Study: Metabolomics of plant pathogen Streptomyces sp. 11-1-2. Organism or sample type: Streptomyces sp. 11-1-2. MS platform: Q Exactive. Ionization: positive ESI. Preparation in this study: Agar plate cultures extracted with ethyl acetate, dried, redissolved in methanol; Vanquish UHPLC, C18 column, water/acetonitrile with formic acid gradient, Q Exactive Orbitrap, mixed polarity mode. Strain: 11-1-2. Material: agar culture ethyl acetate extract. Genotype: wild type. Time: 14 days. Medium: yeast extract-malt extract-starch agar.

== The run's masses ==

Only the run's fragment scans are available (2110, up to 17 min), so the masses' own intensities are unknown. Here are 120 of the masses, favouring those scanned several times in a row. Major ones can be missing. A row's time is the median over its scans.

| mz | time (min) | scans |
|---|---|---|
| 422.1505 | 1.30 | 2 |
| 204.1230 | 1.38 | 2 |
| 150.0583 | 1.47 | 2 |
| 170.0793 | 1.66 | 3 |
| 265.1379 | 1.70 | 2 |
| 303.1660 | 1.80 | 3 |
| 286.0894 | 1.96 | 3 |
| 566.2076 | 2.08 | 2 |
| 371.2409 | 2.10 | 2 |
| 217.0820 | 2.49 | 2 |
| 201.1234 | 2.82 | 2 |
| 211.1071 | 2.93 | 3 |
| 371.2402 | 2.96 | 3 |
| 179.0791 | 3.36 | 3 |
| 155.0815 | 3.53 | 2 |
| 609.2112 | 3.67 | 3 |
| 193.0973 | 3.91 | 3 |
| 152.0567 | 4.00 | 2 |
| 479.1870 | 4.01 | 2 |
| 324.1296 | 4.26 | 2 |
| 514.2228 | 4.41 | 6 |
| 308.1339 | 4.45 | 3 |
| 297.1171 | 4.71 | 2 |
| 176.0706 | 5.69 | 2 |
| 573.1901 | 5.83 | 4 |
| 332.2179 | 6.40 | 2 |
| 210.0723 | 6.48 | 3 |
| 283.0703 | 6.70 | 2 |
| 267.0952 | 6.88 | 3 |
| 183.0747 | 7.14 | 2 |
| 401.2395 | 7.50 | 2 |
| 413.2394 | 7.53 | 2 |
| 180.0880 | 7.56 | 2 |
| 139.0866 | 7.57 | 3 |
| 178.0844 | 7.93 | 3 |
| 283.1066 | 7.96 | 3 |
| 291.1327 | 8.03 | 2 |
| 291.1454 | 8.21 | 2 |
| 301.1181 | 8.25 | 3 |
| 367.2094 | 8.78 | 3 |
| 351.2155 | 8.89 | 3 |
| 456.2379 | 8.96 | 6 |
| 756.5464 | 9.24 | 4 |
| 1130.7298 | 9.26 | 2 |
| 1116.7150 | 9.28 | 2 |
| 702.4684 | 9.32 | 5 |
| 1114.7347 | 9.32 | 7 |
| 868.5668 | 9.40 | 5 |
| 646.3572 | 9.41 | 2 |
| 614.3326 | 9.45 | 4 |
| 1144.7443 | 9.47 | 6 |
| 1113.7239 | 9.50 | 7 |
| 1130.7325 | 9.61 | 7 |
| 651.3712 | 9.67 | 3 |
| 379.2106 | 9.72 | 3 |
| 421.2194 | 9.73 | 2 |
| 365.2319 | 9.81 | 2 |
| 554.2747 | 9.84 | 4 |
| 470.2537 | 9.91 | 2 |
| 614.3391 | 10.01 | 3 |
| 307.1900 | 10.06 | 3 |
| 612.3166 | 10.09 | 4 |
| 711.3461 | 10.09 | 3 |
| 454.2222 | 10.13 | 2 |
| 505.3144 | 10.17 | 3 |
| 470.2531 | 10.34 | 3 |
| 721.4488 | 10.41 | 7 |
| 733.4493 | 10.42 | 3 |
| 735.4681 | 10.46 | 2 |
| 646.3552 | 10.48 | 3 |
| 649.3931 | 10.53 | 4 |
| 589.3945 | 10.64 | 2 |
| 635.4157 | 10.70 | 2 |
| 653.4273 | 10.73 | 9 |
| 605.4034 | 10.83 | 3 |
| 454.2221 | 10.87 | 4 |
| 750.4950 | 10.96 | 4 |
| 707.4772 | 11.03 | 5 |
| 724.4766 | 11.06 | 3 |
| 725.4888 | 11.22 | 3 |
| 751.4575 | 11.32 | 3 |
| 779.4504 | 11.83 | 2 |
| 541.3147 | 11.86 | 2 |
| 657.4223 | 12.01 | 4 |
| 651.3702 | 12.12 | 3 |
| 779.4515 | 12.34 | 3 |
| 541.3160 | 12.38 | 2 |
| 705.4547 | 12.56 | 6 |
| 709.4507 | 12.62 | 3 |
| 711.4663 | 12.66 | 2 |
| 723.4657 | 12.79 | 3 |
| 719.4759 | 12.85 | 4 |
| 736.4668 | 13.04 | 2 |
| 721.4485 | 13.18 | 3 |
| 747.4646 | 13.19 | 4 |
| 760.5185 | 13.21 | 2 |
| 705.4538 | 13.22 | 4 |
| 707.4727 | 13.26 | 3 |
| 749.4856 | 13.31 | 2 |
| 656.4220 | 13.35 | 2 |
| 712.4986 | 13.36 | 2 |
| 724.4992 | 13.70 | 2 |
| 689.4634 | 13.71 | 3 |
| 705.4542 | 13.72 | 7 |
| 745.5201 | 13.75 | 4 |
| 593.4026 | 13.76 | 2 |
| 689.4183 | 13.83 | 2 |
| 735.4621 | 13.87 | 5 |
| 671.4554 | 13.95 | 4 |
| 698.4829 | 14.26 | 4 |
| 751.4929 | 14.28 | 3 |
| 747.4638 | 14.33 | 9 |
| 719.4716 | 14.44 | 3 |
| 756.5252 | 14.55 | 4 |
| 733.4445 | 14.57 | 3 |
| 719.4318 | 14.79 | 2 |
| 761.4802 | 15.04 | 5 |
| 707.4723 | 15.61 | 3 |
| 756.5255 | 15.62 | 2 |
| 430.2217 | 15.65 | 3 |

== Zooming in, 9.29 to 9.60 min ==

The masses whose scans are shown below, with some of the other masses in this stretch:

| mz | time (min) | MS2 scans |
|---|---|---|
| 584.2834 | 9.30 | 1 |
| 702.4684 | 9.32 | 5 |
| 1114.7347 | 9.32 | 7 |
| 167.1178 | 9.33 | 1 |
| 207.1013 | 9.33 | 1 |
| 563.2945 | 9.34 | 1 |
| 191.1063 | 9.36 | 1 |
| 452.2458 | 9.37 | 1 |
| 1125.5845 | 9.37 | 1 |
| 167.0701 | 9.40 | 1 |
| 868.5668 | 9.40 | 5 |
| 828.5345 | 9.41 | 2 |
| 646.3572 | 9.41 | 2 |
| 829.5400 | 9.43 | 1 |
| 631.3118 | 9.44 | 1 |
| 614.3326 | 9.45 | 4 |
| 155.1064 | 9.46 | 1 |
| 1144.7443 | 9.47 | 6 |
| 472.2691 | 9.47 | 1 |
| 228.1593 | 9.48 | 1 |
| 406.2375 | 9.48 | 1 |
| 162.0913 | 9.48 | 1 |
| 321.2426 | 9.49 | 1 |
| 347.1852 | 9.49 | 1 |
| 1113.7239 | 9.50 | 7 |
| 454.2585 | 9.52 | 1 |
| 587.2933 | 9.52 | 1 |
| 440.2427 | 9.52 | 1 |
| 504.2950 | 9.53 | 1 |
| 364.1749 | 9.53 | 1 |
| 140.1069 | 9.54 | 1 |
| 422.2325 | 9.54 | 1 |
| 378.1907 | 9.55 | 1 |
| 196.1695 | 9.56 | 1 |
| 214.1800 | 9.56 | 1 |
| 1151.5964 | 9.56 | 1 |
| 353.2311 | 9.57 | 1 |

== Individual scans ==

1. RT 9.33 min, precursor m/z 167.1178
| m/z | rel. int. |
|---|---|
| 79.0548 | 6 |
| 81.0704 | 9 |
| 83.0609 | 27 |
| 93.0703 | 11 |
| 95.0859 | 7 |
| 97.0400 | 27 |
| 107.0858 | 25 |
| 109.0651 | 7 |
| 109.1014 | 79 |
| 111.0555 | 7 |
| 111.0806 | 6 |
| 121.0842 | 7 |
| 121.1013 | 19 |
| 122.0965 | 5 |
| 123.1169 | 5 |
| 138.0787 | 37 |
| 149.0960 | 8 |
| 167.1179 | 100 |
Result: Likely formula C9H14N2O ([M+H]+, ion C9H15N2O+). Confidence 0.92.
Structure candidates for C9H14N2O [M+H]+, most likely first:
  CCC(C)c1nccnc1OC: 30%
  none of these: 70%
Peak formulas, by exact mass:
  79.0548 C6H7+ (loss of C3H8N2O)
  81.0704 C6H9+ (loss of C3H6N2O)
  83.0609 C4H7N2+ (loss of C5H8O)
  93.0703 C7H9+ (loss of C2H6N2O)
  95.0859 C7H11+ (loss of C2H4N2O)
  97.0400 C4H5N2O+ (loss of C5H10)
  107.0858 C8H11+ (loss of CH4N2O)
  109.0651 C7H9O+ (loss of C2H6N2)
  109.1014 C8H13+ (loss of CH2N2O)
  111.0555 C5H7N2O+ (loss of C4H8)
  111.0806 C7H11O+ (loss of C2H4N2)
  122.0965 C8H12N+ (loss of CH3NO)
  138.0787 C7H10N2O+•
  167.1179 C9H15N2O+ (precursor)

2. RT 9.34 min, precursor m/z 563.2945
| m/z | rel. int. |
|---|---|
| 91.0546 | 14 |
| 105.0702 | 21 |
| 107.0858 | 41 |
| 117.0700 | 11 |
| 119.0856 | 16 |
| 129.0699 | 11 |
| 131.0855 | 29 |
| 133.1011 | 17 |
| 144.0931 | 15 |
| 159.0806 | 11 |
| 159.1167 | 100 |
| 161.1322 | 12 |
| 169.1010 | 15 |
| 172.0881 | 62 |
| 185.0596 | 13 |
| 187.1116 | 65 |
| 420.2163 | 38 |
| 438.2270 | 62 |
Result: Likely formula C29H42N2O9 ([M+H]+, ion C29H43N2O9+). Confidence 0.79.
Structure candidates for C29H42N2O9 [M+H]+, most likely first:
  COC1C=CC=C(C)C(O)=Nc2cc(O)cc(c2O)C(OC)C(C)CC(OC)C(O)C(C)C=C(C)C1OC(N)=O: 11%
  COC1=C2CC(C)CC(OC)C(O)C(C)C=C(C)C(OC(N)=O)C(OC)C=CC=C(C)C(=O)NC(=CC1O)C2=O: 7%
  none of these: 82%
Peak formulas, by exact mass:
  91.0546 C7H7+
  105.0702 C8H9+
  107.0858 C8H11+
  117.0700 C9H9+
  119.0856 C9H11+
  129.0699 C10H9+
  131.0855 C10H11+
  133.1011 C10H13+
  144.0931 C11H12+•
  159.0806 C11H11O+
  159.1167 C12H15+
  161.1322 C12H17+
  169.1010 C13H13+
  172.0881 C12H12O+•
  185.0596 C12H9O2+
  187.1116 C13H15O+
  438.2270 C26H32NO5+

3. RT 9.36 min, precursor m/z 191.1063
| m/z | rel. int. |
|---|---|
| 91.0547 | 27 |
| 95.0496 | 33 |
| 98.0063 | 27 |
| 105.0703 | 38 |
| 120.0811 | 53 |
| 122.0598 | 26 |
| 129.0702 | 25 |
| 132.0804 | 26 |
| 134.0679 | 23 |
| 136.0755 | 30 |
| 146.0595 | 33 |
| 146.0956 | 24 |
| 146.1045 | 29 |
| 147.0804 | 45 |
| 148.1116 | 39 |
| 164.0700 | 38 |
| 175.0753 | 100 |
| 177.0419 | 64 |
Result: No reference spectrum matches. No formula scored well. Fragments with one fitting formula: 147.0804 C10H11O+, 136.0755 C8H10NO+, 129.0702 C10H9+, 122.0598 C7H8NO+, 120.0811 C8H10N+, 105.0703 C8H9+, 95.0496 C6H7O+, 91.0547 C7H7+.

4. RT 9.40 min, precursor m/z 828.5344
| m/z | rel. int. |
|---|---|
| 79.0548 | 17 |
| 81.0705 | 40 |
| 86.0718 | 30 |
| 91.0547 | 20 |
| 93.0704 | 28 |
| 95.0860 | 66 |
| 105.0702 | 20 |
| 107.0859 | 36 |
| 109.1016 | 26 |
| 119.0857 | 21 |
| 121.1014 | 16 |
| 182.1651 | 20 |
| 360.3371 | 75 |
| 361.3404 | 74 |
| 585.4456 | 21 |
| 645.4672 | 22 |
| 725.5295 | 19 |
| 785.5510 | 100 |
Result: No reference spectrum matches. No formula scored well. Fragments with one fitting formula: 121.1014 C9H13+, 119.0857 C9H11+, 109.1016 C8H13+, 107.0859 C8H11+, 105.0702 C8H9+, 95.0860 C7H11+, 93.0704 C7H9+, 91.0547 C7H7+, 86.0718 C3H8N3+, 81.0705 C6H9+, 79.0548 C6H7+.

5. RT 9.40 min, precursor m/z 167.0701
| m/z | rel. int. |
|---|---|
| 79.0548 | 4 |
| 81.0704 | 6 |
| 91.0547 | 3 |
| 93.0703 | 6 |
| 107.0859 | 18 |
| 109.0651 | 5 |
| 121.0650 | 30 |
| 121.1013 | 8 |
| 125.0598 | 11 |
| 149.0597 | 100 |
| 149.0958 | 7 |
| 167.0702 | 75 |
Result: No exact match. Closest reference: 3,4-dihydroxyphenylglycol, OCC(O)c1ccc(O)c(O)c1 ([M+H-H2O]+ 153.0546), shifted by +14.0157 (+CH2). That gives C9H11O3+. Reads as one more CH2 (methylated form or homolog). The link is tentative.
Peak formulas, by exact mass:
  79.0548 C6H7+ (loss of C3H4O3)
  81.0704 C6H9+ (loss of C3H2O3)
  93.0703 C7H9+ (loss of C2H2O3)
  109.0651 C7H9O+ (loss of C2H2O2)
  121.0650 C8H9O+ (loss of CH2O2)
  125.0598 C7H9O2+ (loss of C2H2O)
  149.0597 C9H9O2+ (loss of H2O)
  167.0702 C9H11O3+ (precursor)

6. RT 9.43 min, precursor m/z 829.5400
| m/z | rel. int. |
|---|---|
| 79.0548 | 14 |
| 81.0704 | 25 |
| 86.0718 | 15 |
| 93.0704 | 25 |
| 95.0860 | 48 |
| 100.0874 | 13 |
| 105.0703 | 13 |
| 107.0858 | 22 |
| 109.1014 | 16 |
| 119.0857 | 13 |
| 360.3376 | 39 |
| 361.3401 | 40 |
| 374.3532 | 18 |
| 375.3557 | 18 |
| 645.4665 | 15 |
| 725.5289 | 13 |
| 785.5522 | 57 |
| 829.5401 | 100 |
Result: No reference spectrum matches. No formula scored well. Precursor loses CO2 to 785.5522. Fragments with one fitting formula: 119.0857 C9H11+, 109.1014 C8H13+, 107.0858 C8H11+, 105.0703 C8H9+, 100.0874 C4H10N3+, 95.0860 C7H11+, 93.0704 C7H9+, 86.0718 C3H8N3+, 81.0704 C6H9+, 79.0548 C6H7+.

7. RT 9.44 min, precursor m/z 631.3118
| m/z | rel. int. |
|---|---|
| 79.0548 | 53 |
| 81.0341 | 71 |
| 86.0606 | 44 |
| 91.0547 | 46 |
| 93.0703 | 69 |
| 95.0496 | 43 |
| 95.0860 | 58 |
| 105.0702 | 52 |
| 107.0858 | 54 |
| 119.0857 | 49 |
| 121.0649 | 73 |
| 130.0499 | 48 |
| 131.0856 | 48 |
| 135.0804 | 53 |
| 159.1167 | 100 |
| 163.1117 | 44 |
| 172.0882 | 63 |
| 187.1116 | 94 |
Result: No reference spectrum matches. No formula scored well. Fragments with one fitting formula: 163.1117 C11H15O+, 159.1167 C12H15+, 135.0804 C9H11O+, 131.0856 C10H11+, 130.0499 C5H8NO3+, 121.0649 C8H9O+, 119.0857 C9H11+, 107.0858 C8H11+, 105.0702 C8H9+, 95.0860 C7H11+, 95.0496 C6H7O+, 93.0703 C7H9+, 91.0547 C7H7+, 86.0606 C4H8NO+, 81.0341 C5H5O+, 79.0548 C6H7+.

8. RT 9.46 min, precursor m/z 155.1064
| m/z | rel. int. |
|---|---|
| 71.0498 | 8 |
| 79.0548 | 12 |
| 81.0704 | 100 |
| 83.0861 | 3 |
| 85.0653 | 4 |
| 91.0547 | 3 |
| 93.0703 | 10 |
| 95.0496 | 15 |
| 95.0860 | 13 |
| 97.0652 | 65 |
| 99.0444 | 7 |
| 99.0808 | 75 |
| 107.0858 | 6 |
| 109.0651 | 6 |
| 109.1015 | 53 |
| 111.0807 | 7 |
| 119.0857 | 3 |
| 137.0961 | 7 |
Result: Likely formula C9H14O2 ([M+H]+, ion C9H15O2+). Confidence 0.77.
Structure candidates for C9H14O2 [M+H]+, most likely first:
  5-pent-1-enyloxolan-2-one, CCCC=CC1CCC(=O)O1: 20%
  none of these: 80%
Peak formulas, by exact mass:
  71.0498 C4H7O+ (loss of C5H8O)
  79.0548 C6H7+ (loss of C3H8O2)
  81.0704 C6H9+ (loss of C3H6O2)
  85.0653 C5H9O+ (loss of C4H6O)
  93.0703 C7H9+ (loss of C2H6O2)
  95.0496 C6H7O+ (loss of C3H8O)
  95.0860 C7H11+ (loss of C2H4O2)
  97.0652 C6H9O+ (loss of C3H6O)
  99.0444 C5H7O2+ (loss of C4H8)
  99.0808 C6H11O+ (loss of C3H4O)
  107.0858 C8H11+ (loss of CH4O2)
  109.0651 C7H9O+ (loss of C2H6O)
  109.1015 C8H13+ (loss of CH2O2)
  111.0807 C7H11O+ (loss of C2H4O)
  137.0961 C9H13O+ (loss of H2O)

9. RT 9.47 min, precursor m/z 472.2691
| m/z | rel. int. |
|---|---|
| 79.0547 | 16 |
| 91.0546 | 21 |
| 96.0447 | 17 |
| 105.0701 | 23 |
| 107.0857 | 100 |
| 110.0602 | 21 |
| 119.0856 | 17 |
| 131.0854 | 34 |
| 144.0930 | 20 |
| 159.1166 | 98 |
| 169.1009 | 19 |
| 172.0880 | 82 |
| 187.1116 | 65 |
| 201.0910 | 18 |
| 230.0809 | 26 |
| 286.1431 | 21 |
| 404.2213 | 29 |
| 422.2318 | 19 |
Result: The ion is C27H38NO6+. Confidence 0.97.
Peak formulas, by exact mass:
  79.0547 C6H7+
  91.0546 C7H7+
  96.0447 C5H6NO+
  105.0701 C8H9+
  107.0857 C8H11+
  110.0602 C6H8NO+
  119.0856 C9H11+
  131.0854 C10H11+
  144.0930 C11H12+•
  159.1166 C12H15+
  169.1009 C13H13+
  172.0880 C12H12O+•
  187.1116 C13H15O+
  201.0910 C13H13O2+
  230.0809 C13H12NO3+

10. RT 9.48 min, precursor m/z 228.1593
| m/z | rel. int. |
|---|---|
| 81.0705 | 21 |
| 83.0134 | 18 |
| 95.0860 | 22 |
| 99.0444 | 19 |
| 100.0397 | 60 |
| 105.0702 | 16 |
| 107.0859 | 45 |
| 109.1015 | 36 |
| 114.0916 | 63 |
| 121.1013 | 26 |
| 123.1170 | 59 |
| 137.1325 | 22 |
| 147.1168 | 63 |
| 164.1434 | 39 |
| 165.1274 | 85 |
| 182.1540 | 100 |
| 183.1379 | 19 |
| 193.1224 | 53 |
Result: The ion is C12H22NO3+. Confidence 1.00.
Peak formulas, by exact mass:
  81.0705 C6H9+
  83.0134 C4H3O2+
  95.0860 C7H11+
  99.0444 C5H7O2+
  100.0397 C4H6NO2+
  105.0702 C8H9+
  107.0859 C8H11+
  109.1015 C8H13+
  114.0916 C6H12NO+
  121.1013 C9H13+
  123.1170 C9H15+
  137.1325 C10H17+ (loss of C2H5NO3)
  147.1168 C11H15+
  164.1434 C11H18N+ (loss of CH2O2 + H2O)
  165.1274 C11H17O+ (loss of CH5NO2)
  182.1540 C11H20NO+ (loss of CH2O2)
  183.1379 C11H19O2+ (loss of CH3NO)
  193.1224 C12H17O2+ (loss of H2O + NH3)

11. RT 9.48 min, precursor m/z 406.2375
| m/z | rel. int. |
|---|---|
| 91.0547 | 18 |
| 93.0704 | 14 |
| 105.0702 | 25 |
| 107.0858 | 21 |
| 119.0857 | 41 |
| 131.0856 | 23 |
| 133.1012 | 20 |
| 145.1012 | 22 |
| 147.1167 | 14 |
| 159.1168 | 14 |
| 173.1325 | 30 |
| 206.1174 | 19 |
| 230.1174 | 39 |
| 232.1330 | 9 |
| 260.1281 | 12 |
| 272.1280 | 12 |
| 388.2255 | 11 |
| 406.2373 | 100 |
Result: Ion formula probably C26H32NO3+. Confidence 0.79.
Peak formulas, by exact mass:
  91.0547 C7H7+
  93.0704 C7H9+
  105.0702 C8H9+
  107.0858 C8H11+
  119.0857 C9H11+
  131.0856 C10H11+
  133.1012 C10H13+
  145.1012 C11H13+
  147.1167 C11H15+
  159.1168 C12H15+
  173.1325 C13H17+
  206.1174 C12H16NO2+
  230.1174 C14H16NO2+
  232.1330 C14H18NO2+
  260.1281 C15H18NO3+
  272.1280 C16H18NO3+
  406.2373 C26H32NO3+ (precursor)

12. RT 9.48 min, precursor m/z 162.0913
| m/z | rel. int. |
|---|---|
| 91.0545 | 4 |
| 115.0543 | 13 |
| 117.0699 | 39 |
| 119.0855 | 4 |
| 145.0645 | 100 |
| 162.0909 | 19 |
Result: The ion is C10H12NO+. Confidence 0.99.
Peak formulas, by exact mass:
  91.0545 C7H7+ (loss of C3H5NO)
  115.0543 C9H7+ (loss of CH5NO)
  117.0699 C9H9+ (loss of CH3NO)
  119.0855 C9H11+ (loss of HNCO)
  145.0645 C10H9O+ (loss of NH3)
  162.0909 C10H12NO+ (precursor)

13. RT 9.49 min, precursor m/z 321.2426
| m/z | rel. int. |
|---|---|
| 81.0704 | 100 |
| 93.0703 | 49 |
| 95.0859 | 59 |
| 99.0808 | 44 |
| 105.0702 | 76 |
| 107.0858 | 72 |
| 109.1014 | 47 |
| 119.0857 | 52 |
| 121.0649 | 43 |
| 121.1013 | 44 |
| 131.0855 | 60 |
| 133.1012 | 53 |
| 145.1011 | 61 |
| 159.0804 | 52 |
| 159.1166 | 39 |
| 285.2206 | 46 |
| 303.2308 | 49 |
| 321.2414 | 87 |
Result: The ion is C20H33O3+. Confidence 1.00.
Peak formulas, by exact mass:
  81.0704 C6H9+
  93.0703 C7H9+
  95.0859 C7H11+
  99.0808 C6H11O+
  105.0702 C8H9+
  107.0858 C8H11+
  109.1014 C8H13+
  119.0857 C9H11+
  121.0649 C8H9O+
  121.1013 C9H13+
  131.0855 C10H11+
  133.1012 C10H13+
  145.1011 C11H13+
  159.0804 C11H11O+
  159.1166 C12H15+
  321.2414 C20H33O3+ (precursor)

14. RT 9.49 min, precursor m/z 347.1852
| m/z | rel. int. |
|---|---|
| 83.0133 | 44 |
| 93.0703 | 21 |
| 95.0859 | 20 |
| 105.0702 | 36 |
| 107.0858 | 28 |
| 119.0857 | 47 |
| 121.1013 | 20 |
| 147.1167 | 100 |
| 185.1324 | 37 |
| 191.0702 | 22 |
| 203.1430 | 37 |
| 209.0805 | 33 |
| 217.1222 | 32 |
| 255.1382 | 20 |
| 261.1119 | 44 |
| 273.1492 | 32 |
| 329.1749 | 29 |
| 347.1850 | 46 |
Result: The ion is C20H27O5+. Confidence 1.00.
Peak formulas, by exact mass:
  83.0133 C4H3O2+
  93.0703 C7H9+
  95.0859 C7H11+
  105.0702 C8H9+
  107.0858 C8H11+
  119.0857 C9H11+
  121.1013 C9H13+
  147.1167 C11H15+
  185.1324 C14H17+
  191.0702 C11H11O3+
  203.1430 C14H19O+
  209.0805 C11H13O4+
  217.1222 C14H17O2+
  255.1382 C17H19O2+ (loss of C3H8O3)
  261.1119 C15H17O4+ (loss of C5H10O)
  273.1492 C17H21O3+ (loss of C3H6O2)
  329.1749 C20H25O4+ (loss of H2O)
  347.1850 C20H27O5+ (precursor)

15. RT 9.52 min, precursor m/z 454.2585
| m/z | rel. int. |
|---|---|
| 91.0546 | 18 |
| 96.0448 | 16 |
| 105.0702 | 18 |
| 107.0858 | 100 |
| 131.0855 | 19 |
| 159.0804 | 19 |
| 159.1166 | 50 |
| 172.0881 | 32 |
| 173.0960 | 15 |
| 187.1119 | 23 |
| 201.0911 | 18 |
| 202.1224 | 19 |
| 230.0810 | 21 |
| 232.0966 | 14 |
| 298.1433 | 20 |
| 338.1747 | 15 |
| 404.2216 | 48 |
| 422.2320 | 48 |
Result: The ion is C27H36NO5+. Another ion of the same compound would help confirm this. Confidence 0.93.
Peak formulas, by exact mass:
  91.0546 C7H7+
  96.0448 C5H6NO+
  105.0702 C8H9+
  107.0858 C8H11+
  131.0855 C10H11+
  159.0804 C11H11O+
  159.1166 C12H15+
  172.0881 C12H12O+•
  173.0960 C12H13O+
  187.1119 C13H15O+
  201.0911 C13H13O2+
  202.1224 C13H16NO+
  230.0810 C13H12NO3+
  232.0966 C13H14NO3+
  298.1433 C18H20NO3+
  338.1747 C21H24NO3+
  404.2216 C26H30NO3+
  422.2320 C26H32NO4+ (loss of CH4O)

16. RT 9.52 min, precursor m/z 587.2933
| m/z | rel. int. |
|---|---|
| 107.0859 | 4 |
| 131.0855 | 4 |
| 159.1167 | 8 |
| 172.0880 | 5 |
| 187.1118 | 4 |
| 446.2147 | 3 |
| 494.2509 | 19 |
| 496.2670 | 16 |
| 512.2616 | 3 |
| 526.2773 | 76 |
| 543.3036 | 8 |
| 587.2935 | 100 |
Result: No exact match. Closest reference: Geldanamycin, COc1c(O)cc2c(O)c1C=C(C)CC(OC)C(O)C(C)C=C(C)C(OC(N)=O)C(OC)C=CC=C(C)C(=O)N2 ([M+Na]+ 583.2626), shifted by +4.0313 (+H4). That gives C29H44N2O9 ([M+Na]+). Most simply four more hydrogens, position undetermined. Treat the relationship as a lead only.
Peak formulas, by exact mass:
  107.0859 C8H11+
  131.0855 C10H11+
  159.1167 C12H15+
  187.1118 C13H15O+
  446.2147 C22H33NNaO7+
  494.2509 C27H37NNaO6+ (loss of C2H7NO3)
  496.2670 C27H39NNaO6+ (loss of C2H5NO3)
  512.2616 C27H39NNaO7+ (loss of C2H5NO2)
  526.2773 C28H41NNaO7+ (loss of CH3NO2)
  543.3036 C28H44N2NaO7+ (loss of CO2)
  587.2935 C29H44N2NaO9+ (precursor)

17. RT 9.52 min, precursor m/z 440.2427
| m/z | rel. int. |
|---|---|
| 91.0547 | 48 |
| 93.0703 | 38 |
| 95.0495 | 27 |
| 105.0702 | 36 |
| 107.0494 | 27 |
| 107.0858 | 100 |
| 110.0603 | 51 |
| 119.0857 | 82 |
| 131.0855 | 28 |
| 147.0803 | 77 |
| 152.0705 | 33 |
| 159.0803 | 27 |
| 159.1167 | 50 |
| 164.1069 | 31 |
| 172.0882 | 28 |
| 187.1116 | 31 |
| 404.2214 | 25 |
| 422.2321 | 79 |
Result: Ion formula probably C26H34NO5+. Confidence 0.85.
Peak formulas, by exact mass:
  91.0547 C7H7+
  93.0703 C7H9+
  95.0495 C6H7O+
  105.0702 C8H9+
  107.0494 C7H7O+
  107.0858 C8H11+
  110.0603 C6H8NO+
  119.0857 C9H11+
  131.0855 C10H11+
  147.0803 C10H11O+
  152.0705 C8H10NO2+
  159.0803 C11H11O+
  159.1167 C12H15+
  164.1069 C10H14NO+
  172.0882 C12H12O+•
  187.1116 C13H15O+
  422.2321 C26H32NO4+ (loss of H2O)

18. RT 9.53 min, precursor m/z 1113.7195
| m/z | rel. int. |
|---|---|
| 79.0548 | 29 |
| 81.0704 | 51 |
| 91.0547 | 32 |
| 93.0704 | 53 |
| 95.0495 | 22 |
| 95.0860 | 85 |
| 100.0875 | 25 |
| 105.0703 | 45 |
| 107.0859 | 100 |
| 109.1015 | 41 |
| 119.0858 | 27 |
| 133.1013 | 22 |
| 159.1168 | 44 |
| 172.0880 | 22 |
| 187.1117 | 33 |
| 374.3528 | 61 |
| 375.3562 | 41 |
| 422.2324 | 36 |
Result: Likely formula C58H103N3O18 ([M+H-H2O]+, ion C58H102N3O17+). The selected precursor is its M+1 isotope peak. Confidence 0.74.

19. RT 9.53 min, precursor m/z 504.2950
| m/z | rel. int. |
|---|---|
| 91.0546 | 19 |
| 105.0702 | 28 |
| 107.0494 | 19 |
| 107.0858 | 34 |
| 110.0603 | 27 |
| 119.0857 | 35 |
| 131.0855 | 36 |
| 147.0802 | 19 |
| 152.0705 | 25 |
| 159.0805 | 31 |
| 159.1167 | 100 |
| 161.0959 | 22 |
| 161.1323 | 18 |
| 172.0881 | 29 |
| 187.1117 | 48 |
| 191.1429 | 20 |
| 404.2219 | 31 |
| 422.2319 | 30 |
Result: The ion is C28H42NO7+. Confidence 0.99.
Peak formulas, by exact mass:
  91.0546 C7H7+
  105.0702 C8H9+
  107.0494 C7H7O+
  107.0858 C8H11+
  110.0603 C6H8NO+
  119.0857 C9H11+
  131.0855 C10H11+
  147.0802 C10H11O+
  152.0705 C8H10NO2+
  159.0805 C11H11O+
  159.1167 C12H15+
  161.0959 C11H13O+
  161.1323 C12H17+
  172.0881 C12H12O+•
  187.1117 C13H15O+
  191.1429 C13H19O+
  404.2219 C26H30NO3+

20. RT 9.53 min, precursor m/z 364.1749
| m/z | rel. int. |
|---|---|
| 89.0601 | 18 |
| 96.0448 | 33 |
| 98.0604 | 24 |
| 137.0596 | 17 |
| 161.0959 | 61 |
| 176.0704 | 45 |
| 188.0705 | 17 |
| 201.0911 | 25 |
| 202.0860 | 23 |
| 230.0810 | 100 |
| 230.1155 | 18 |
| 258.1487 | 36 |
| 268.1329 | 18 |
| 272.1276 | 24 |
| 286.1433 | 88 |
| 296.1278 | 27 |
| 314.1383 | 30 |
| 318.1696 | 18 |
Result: Likely formula C19H25NO6 ([M+H]+, ion C19H26NO6+). Confidence 0.82.
Peak formulas, by exact mass:
  89.0601 C4H9O2+
  96.0448 C5H6NO+
  98.0604 C5H8NO+
  137.0596 C8H9O2+
  161.0959 C11H13O+
  176.0704 C10H10NO2+
  188.0705 C11H10NO2+
  201.0911 C13H13O2+
  202.0860 C12H12NO2+
  230.0810 C13H12NO3+
  258.1487 C16H20NO2+
  268.1329 C17H18NO2+
  272.1276 C16H18NO3+ (loss of C3H8O3)
  286.1433 C17H20NO3+ (loss of C2H6O3)
  296.1278 C18H18NO3+
  314.1383 C18H20NO4+
  318.1696 C18H24NO4+ (loss of CH2O2)

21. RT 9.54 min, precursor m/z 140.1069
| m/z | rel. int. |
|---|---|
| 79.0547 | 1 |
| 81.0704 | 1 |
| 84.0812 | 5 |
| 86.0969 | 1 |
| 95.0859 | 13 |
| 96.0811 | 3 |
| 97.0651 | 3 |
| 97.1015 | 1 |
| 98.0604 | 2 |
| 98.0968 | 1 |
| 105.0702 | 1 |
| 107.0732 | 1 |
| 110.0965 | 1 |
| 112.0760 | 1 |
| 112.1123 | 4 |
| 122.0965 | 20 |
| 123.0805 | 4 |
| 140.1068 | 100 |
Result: The ion is C8H14NO+. Confidence 1.00.
Peak formulas, by exact mass:
  81.0704 C6H9+ (loss of C2H5NO)
  84.0812 C5H10N+ (loss of C3H4O)
  86.0969 C5H12N+ (loss of C3H2O)
  95.0859 C7H11+ (loss of CH3NO)
  96.0811 C6H10N+ (loss of C2H4O)
  97.0651 C6H9O+ (loss of C2H5N)
  97.1015 C7H13+ (loss of HNCO)
  98.0604 C5H8NO+ (loss of C3H6)
  110.0965 C7H12N+ (loss of CH2O)
  112.1123 C7H14N+ (loss of CO)
  122.0965 C8H12N+ (loss of H2O)
  123.0805 C8H11O+ (loss of NH3)
  140.1068 C8H14NO+ (precursor)

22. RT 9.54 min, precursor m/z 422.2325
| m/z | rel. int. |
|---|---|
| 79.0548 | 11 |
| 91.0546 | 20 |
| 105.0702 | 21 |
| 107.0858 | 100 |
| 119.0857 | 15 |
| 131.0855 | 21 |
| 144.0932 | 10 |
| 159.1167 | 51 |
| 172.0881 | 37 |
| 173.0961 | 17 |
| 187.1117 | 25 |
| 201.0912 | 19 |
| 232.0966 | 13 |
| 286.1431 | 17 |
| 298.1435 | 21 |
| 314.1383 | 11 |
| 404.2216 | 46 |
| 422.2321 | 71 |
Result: The ion is C26H32NO4+. Confidence 0.99.
Peak formulas, by exact mass:
  79.0548 C6H7+
  91.0546 C7H7+
  105.0702 C8H9+
  107.0858 C8H11+
  119.0857 C9H11+
  131.0855 C10H11+
  144.0932 C11H12+•
  159.1167 C12H15+
  172.0881 C12H12O+•
  173.0961 C12H13O+
  187.1117 C13H15O+
  201.0912 C13H13O2+
  232.0966 C13H14NO3+
  298.1435 C18H20NO3+
  314.1383 C18H20NO4+
  404.2216 C26H30NO3+ (loss of H2O)
  422.2321 C26H32NO4+ (precursor)

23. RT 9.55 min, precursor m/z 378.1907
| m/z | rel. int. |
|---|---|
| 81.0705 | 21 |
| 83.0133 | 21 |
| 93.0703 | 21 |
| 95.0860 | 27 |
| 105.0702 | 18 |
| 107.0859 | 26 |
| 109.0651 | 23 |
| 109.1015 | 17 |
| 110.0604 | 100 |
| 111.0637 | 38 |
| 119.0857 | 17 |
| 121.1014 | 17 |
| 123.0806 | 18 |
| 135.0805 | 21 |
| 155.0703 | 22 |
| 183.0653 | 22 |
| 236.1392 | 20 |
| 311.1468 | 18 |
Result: Ion formula probably C20H28NO6+. Confidence 0.73.
Peak formulas, by exact mass:
  81.0705 C6H9+
  83.0133 C4H3O2+
  93.0703 C7H9+
  95.0860 C7H11+
  105.0702 C8H9+
  107.0859 C8H11+
  109.0651 C7H9O+
  109.1015 C8H13+
  110.0604 C6H8NO+
  119.0857 C9H11+
  121.1014 C9H13+
  123.0806 C8H11O+
  135.0805 C9H11O+
  155.0703 C8H11O3+
  183.0653 C9H11O4+

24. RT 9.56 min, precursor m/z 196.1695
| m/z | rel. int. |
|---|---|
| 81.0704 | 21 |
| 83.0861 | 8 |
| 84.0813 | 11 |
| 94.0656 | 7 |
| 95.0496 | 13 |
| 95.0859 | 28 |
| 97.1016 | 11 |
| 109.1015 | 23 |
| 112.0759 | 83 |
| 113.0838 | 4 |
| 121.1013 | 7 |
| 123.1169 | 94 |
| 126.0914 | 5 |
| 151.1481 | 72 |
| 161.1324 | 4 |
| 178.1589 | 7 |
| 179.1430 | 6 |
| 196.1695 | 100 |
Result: The ion is C12H22NO+. Confidence 1.00.
Peak formulas, by exact mass:
  81.0704 C6H9+
  83.0861 C6H11+
  84.0813 C5H10N+
  94.0656 C6H8N+
  95.0496 C6H7O+
  95.0859 C7H11+
  97.1016 C7H13+ (loss of C5H9NO)
  109.1015 C8H13+ (loss of C4H9NO)
  112.0759 C6H10NO+ (loss of C6H12)
  121.1013 C9H13+ (loss of C3H9NO)
  123.1169 C9H15+ (loss of C3H7NO)
  126.0914 C7H12NO+ (loss of C5H10)
  151.1481 C11H19+ (loss of CH3NO)
  161.1324 C12H17+ (loss of H2O + NH3)
  178.1589 C12H20N+ (loss of H2O)
  179.1430 C12H19O+ (loss of NH3)
  196.1695 C12H22NO+ (precursor)

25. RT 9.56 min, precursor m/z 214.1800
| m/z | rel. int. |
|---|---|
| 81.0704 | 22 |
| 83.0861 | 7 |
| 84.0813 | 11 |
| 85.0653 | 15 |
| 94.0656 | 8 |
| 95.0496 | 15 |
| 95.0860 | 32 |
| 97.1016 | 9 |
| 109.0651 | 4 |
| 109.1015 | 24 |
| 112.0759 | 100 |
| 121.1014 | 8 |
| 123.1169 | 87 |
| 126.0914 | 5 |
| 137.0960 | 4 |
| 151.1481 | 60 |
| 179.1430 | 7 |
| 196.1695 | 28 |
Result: The ion is C12H24NO2+. Confidence 0.98.
Peak formulas, by exact mass:
  81.0704 C6H9+
  83.0861 C6H11+
  84.0813 C5H10N+
  85.0653 C5H9O+
  94.0656 C6H8N+
  95.0496 C6H7O+
  95.0860 C7H11+
  97.1016 C7H13+
  109.0651 C7H9O+
  109.1015 C8H13+
  112.0759 C6H10NO+
  121.1014 C9H13+
  123.1169 C9H15+ (loss of C3H9NO2)
  126.0914 C7H12NO+ (loss of C5H12O)
  137.0960 C9H13O+
  151.1481 C11H19+ (loss of CH5NO2)
  179.1430 C12H19O+ (loss of H2O + NH3)
  196.1695 C12H22NO+ (loss of H2O)

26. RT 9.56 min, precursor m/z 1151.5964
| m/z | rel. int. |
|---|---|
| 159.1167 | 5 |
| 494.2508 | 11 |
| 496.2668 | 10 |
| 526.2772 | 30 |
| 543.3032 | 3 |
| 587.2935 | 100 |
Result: Elutes with scan 16, and the two masses fit one molecule, C29H44N2O9, as [M+Na]+ there and [2M+Na]+ here. So this ion is probably C58H88N4NaO18+.

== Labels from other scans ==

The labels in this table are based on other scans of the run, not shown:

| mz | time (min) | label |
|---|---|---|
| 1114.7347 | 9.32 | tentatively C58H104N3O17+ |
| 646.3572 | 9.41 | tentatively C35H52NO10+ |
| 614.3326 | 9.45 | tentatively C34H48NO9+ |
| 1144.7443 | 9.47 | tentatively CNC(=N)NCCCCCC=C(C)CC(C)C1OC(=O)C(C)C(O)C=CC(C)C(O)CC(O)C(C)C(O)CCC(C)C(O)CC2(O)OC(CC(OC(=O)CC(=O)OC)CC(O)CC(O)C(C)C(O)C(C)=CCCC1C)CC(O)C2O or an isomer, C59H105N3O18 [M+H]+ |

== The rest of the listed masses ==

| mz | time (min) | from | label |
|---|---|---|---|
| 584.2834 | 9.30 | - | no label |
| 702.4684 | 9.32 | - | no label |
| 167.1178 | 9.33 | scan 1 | probably C9H14N2O [M+H]+ |
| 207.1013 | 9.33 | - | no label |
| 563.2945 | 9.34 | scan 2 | probably C29H42N2O9 [M+H]+ |
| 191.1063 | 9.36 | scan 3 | no label |
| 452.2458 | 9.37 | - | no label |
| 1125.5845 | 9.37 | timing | probably [2M+H]+ of the molecule that gives 563.2945 (C29H42N2O9) |
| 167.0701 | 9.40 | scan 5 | C9H11O3+ |
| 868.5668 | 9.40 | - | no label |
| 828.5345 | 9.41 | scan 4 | no label |
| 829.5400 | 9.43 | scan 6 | no label |
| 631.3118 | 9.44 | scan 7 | no label |
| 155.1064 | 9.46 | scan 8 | probably C9H14O2 [M+H]+ |
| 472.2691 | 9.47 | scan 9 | C27H38NO6+ |
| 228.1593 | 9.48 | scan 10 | C12H22NO3+ |
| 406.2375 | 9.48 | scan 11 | tentatively C26H32NO3+ |
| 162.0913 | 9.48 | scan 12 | C10H12NO+ |
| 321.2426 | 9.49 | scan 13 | C20H33O3+ |
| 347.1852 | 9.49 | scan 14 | C20H27O5+ |
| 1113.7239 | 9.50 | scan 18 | perhaps an isotope peak of C58H102N3O17+ |
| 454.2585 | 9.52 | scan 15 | probably C27H36NO5+ |
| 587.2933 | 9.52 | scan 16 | probably C29H44N2O9 [M+Na]+ |
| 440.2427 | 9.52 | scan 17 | tentatively C26H34NO5+ |
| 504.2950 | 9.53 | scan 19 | C28H42NO7+ |
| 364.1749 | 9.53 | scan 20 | probably C19H25NO6 [M+H]+ |
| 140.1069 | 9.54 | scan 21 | C8H14NO+ |
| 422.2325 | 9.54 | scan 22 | C26H32NO4+ |
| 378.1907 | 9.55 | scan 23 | tentatively C20H28NO6+ |
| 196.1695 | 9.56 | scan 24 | C12H22NO+ |
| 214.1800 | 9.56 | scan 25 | C12H24NO2+ |
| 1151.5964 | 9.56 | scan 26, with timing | probably [2M+Na]+ of the molecule that gives 587.2933 (C29H44N2O9) |
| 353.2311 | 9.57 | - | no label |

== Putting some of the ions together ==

- At 9.34 min, 2 masses probably come from one molecule, C29H42N2O9: 563.2945 [M+H]+ and 1125.5845 [2M+H]+.
- At 9.52 min, 2 masses probably come from one molecule, C29H44N2O9: 587.2933 [M+Na]+ and 1151.5964 [2M+Na]+.